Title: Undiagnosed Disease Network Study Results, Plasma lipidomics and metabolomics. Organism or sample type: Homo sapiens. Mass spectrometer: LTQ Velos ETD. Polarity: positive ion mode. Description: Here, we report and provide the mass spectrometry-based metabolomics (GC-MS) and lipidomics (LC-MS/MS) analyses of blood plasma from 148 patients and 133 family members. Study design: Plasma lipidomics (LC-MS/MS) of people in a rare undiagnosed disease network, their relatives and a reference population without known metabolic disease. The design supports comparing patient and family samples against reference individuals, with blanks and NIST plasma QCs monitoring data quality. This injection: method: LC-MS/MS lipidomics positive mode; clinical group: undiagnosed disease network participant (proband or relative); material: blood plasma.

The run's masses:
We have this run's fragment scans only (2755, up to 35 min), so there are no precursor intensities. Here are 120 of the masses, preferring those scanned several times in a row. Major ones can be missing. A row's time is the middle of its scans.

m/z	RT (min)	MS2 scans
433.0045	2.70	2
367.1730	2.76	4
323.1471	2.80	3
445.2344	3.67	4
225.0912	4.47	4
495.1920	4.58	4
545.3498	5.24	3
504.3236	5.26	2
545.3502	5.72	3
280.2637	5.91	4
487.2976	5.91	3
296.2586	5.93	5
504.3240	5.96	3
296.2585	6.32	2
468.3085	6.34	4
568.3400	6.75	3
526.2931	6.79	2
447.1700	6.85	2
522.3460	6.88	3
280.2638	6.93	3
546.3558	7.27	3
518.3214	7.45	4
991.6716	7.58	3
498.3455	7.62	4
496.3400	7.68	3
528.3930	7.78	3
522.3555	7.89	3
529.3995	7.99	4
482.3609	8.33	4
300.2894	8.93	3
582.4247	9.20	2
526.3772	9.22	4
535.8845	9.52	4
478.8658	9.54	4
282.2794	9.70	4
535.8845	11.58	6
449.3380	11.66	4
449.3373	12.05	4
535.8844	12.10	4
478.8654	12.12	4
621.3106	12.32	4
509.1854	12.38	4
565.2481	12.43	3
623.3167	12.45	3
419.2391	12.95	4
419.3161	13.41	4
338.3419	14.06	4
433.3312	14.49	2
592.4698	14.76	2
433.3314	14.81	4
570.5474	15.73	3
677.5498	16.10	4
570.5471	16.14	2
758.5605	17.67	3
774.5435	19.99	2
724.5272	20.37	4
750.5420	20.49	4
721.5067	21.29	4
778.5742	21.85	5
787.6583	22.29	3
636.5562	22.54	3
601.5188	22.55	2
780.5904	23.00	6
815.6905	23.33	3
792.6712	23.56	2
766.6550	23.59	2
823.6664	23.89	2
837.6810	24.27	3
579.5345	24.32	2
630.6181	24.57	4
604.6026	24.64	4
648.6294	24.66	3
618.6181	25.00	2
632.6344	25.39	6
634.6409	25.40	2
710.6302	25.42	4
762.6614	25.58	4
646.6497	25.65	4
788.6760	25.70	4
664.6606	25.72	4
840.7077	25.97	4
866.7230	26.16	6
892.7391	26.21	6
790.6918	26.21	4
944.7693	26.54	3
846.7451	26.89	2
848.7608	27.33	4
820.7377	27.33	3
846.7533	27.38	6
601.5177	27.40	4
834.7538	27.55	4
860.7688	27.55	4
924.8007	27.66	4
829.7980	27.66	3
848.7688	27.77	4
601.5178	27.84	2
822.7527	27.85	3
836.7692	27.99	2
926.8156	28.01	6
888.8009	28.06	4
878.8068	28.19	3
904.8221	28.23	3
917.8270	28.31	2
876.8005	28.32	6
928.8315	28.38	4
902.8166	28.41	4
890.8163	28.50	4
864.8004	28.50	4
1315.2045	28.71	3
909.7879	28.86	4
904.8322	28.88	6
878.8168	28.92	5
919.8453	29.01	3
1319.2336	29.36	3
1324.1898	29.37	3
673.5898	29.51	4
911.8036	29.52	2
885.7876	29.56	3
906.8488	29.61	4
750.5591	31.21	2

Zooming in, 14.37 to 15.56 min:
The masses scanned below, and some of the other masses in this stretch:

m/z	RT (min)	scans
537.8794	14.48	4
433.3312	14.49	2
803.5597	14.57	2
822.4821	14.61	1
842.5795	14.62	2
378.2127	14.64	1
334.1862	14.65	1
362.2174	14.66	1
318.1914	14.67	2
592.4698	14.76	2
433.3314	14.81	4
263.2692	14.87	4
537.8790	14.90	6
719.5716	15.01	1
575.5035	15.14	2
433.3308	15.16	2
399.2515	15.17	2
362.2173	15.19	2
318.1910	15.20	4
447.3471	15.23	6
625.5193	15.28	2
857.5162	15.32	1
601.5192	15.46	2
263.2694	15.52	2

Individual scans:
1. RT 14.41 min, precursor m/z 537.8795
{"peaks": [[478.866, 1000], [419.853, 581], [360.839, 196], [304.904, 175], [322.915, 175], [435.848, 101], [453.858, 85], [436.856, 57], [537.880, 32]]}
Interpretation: Reads as inorganic or metal-containing ion.

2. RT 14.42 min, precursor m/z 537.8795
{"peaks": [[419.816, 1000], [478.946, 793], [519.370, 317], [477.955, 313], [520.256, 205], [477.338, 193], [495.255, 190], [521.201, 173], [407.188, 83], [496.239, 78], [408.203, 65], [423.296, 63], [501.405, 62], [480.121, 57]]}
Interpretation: Reads as inorganic or metal-containing ion. A better scan would help confirm this.

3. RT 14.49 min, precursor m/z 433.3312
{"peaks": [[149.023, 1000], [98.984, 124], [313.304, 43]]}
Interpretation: Tentative composition C27H45O4+.
Ranked candidates for C27H44O4 [M+H]+: 2-O-decyl 1-O-nonyl benzene-1,2-dicarboxylate, CCCCCCCCCCOC(=O)c1ccccc1C(=O)OCCCCCCCCC, p=0.16 | something else, p=0.84
Fragment ions: 149.023 = C8H5O3+

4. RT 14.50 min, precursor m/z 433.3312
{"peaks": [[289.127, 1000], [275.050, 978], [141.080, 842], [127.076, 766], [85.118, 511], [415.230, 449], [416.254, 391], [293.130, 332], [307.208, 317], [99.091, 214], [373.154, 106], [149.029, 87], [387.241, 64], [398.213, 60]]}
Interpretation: Tentative composition C27H45O4+. Much of the strong signal is not assigned to this ion.

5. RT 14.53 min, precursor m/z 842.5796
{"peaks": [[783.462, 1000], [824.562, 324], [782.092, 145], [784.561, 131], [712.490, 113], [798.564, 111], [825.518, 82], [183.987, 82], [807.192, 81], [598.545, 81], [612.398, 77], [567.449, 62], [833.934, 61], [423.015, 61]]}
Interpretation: Tentative composition C50H76N5O6+. This ion alone may not settle the call.

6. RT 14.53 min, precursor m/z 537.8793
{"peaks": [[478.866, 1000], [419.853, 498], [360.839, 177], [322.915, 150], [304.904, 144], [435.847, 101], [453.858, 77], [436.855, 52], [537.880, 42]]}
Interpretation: Reads as inorganic or metal-containing ion.

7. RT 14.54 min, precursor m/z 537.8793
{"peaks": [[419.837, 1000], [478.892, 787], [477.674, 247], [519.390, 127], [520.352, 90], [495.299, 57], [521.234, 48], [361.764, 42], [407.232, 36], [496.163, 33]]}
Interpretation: Reads as inorganic or metal-containing ion.

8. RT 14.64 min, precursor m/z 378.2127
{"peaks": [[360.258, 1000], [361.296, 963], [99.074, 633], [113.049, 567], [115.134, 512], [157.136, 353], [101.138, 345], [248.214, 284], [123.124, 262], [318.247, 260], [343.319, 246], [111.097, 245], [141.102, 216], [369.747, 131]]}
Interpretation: By mass alone: 141.102 C7H13N2O+. Formula: undetermined. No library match.

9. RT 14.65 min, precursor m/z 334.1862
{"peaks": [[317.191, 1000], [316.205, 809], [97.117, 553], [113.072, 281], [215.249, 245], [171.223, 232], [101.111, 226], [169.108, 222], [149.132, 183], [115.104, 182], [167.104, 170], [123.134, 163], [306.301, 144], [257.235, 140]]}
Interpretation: By mass alone: 169.108 C7H13N4O+. Formula: undetermined. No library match.

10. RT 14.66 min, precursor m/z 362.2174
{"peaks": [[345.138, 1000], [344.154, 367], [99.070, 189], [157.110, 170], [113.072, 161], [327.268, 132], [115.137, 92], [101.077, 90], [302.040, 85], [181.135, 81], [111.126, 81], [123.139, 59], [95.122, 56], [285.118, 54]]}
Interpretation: Composition C17H32NO7+; not identified further. A better scan would help confirm this.

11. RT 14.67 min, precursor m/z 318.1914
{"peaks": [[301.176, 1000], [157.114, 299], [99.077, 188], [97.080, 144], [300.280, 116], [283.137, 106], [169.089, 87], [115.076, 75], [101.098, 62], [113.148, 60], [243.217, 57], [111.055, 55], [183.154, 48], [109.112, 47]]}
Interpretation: Composition C15H28NO6+; not identified further. A better scan would help confirm this. Much of the strong signal is not assigned to this ion.

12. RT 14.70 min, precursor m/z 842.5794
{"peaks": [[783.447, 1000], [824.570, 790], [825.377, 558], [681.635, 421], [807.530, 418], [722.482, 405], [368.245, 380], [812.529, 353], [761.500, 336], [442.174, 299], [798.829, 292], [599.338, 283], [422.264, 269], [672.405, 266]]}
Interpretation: Tentative composition C50H76N5O6+. This ion alone may not settle the call.

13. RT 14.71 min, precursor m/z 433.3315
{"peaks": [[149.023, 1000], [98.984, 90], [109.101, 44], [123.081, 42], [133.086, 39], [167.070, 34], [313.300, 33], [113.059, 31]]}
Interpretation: Tentative composition C27H45O4+.
Fragment ions: 109.101 = C8H13+ | 123.081 = C8H11O+ | 149.023 = C8H5O3+

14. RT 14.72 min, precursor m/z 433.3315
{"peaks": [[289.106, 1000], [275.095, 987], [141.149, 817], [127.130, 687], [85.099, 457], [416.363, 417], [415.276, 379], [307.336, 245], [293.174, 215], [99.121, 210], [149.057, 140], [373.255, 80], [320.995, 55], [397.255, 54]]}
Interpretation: Tentative composition C27H45O4+. A better scan would help confirm this. Much of the strong signal is not assigned to this ion.

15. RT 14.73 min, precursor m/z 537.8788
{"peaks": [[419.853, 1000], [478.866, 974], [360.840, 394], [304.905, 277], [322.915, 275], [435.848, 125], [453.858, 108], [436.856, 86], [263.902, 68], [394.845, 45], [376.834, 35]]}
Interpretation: Reads as inorganic or metal-containing ion.

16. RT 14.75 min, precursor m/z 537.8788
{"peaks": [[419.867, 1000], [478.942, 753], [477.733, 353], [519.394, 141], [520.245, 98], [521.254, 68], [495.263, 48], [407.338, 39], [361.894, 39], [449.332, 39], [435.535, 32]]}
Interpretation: Reads as inorganic or metal-containing ion. A better scan would help confirm this.

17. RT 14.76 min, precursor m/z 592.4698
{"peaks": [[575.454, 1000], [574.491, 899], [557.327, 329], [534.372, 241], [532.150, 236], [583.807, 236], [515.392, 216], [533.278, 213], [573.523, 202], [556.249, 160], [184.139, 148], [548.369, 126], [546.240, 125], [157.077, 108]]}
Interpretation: Composition C32H67NO6P+; not identified further. A better scan would help confirm this.

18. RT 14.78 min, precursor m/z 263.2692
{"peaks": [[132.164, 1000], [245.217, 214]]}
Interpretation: Tentative composition C14H35N2O2+. A better scan would help confirm this. Much of the strong signal is not assigned to this ion.

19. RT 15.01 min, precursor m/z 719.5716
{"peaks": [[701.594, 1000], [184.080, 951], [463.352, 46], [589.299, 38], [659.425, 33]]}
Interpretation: Tentative composition C39H80N2O7P+. A better scan would help confirm this.

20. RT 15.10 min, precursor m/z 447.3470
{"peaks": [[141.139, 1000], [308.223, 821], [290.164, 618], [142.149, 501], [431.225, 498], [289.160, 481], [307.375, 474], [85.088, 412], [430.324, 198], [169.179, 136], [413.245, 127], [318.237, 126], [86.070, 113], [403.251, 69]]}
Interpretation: Tentative composition C28H47O4+. A better scan would help confirm this. Much of the strong signal is not assigned to this ion.

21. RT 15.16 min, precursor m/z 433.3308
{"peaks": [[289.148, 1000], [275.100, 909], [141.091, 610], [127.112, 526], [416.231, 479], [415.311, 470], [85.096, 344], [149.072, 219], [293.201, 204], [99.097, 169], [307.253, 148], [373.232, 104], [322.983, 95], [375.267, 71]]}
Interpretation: By mass alone: 141.091 C8H13O2+, 127.112 C8H15O+. Formula: undetermined. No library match.

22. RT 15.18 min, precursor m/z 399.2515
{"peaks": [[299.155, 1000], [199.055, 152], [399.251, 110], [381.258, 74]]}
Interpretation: Composition C18H40O7P+; not identified further. A better scan would help confirm this. Much of the strong signal is not assigned to this ion.

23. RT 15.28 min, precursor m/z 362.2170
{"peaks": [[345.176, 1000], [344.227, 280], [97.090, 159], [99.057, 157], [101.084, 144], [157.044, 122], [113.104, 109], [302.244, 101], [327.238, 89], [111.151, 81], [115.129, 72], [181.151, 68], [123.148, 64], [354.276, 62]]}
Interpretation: Composition C17H32NO7+; not identified further. A better scan would help confirm this.

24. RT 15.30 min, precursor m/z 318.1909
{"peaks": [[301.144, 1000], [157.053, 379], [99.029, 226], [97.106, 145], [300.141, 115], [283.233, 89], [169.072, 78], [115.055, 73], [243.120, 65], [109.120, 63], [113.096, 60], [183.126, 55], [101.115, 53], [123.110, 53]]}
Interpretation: Composition C15H28NO6+; not identified further. A better scan would help confirm this. Much of the strong signal is not assigned to this ion.

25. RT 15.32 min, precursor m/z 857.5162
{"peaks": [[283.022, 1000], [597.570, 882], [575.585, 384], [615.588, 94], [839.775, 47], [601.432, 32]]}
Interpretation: Composition C43H79NaO13P+; not identified further. A better scan would help confirm this.

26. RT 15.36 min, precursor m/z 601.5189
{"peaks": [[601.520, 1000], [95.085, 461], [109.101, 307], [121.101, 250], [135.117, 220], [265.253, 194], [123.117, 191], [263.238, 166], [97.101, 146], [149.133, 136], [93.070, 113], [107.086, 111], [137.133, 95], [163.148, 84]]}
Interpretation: Ion C39H69O4+, likely [M+H-H2O]+ of C39H70O5; structure open.
Fragment ions: 93.070 = C7H9+ | 95.085 = C7H11+ | 97.101 = C7H13+ | 107.086 = C8H11+ | 109.101 = C8H13+ | 121.101 = C9H13+ | 123.117 = C9H15+ | 135.117 = C10H15+ | 137.133 = C10H17+ | 149.133 = C11H17+ | 163.148 = C12H19+ | 263.238 = C18H31O+ | 265.253 = C18H33O+ | 601.520 = C39H69O4+ precursor

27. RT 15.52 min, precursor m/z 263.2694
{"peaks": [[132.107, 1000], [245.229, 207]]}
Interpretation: Tentative composition C14H35N2O2+. A better scan would help confirm this. Much of the strong signal is not assigned to this ion.

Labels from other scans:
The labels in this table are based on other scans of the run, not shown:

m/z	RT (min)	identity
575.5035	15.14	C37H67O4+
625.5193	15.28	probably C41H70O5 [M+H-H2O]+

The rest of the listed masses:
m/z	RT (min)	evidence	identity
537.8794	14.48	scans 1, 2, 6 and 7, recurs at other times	probably an inorganic or metal-containing ion (perhaps background, or a peak's tail)
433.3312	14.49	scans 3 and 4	tentatively C27H45O4+
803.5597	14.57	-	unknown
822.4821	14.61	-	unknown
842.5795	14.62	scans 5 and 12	tentatively C50H76N5O6+
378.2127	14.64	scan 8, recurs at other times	unknown (perhaps background, or a peak's tail)
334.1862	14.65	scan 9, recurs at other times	unknown (perhaps background, or a peak's tail)
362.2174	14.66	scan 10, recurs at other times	probably C17H32NO7+ (perhaps background, or a peak's tail)
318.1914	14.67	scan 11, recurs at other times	probably C15H28NO6+ (the spectrum may be mixed) (perhaps background, or a peak's tail)
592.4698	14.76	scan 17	probably C32H67NO6P+
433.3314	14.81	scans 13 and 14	tentatively C27H45O4+
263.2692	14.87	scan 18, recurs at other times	tentatively C14H35N2O2+ (the spectrum may be mixed) (perhaps background, or a peak's tail)
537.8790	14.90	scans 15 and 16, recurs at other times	probably an inorganic or metal-containing ion (perhaps background, or a peak's tail)
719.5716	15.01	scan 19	tentatively C39H80N2O7P+
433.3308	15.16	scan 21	unknown
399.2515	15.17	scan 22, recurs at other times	probably C18H40O7P+ (the spectrum may be mixed) (perhaps background, or a peak's tail)
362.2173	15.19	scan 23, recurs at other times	probably C17H32NO7+ (perhaps background, or a peak's tail)
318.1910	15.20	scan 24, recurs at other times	probably C15H28NO6+ (the spectrum may be mixed) (perhaps background, or a peak's tail)
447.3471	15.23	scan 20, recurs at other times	tentatively C28H47O4+ (the spectrum may be mixed) (perhaps background, or a peak's tail)
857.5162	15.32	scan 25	probably C43H79NaO13P+
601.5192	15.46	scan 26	probably C39H70O5 [M+H-H2O]+
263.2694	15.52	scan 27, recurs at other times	tentatively C14H35N2O2+ (the spectrum may be mixed) (perhaps background, or a peak's tail)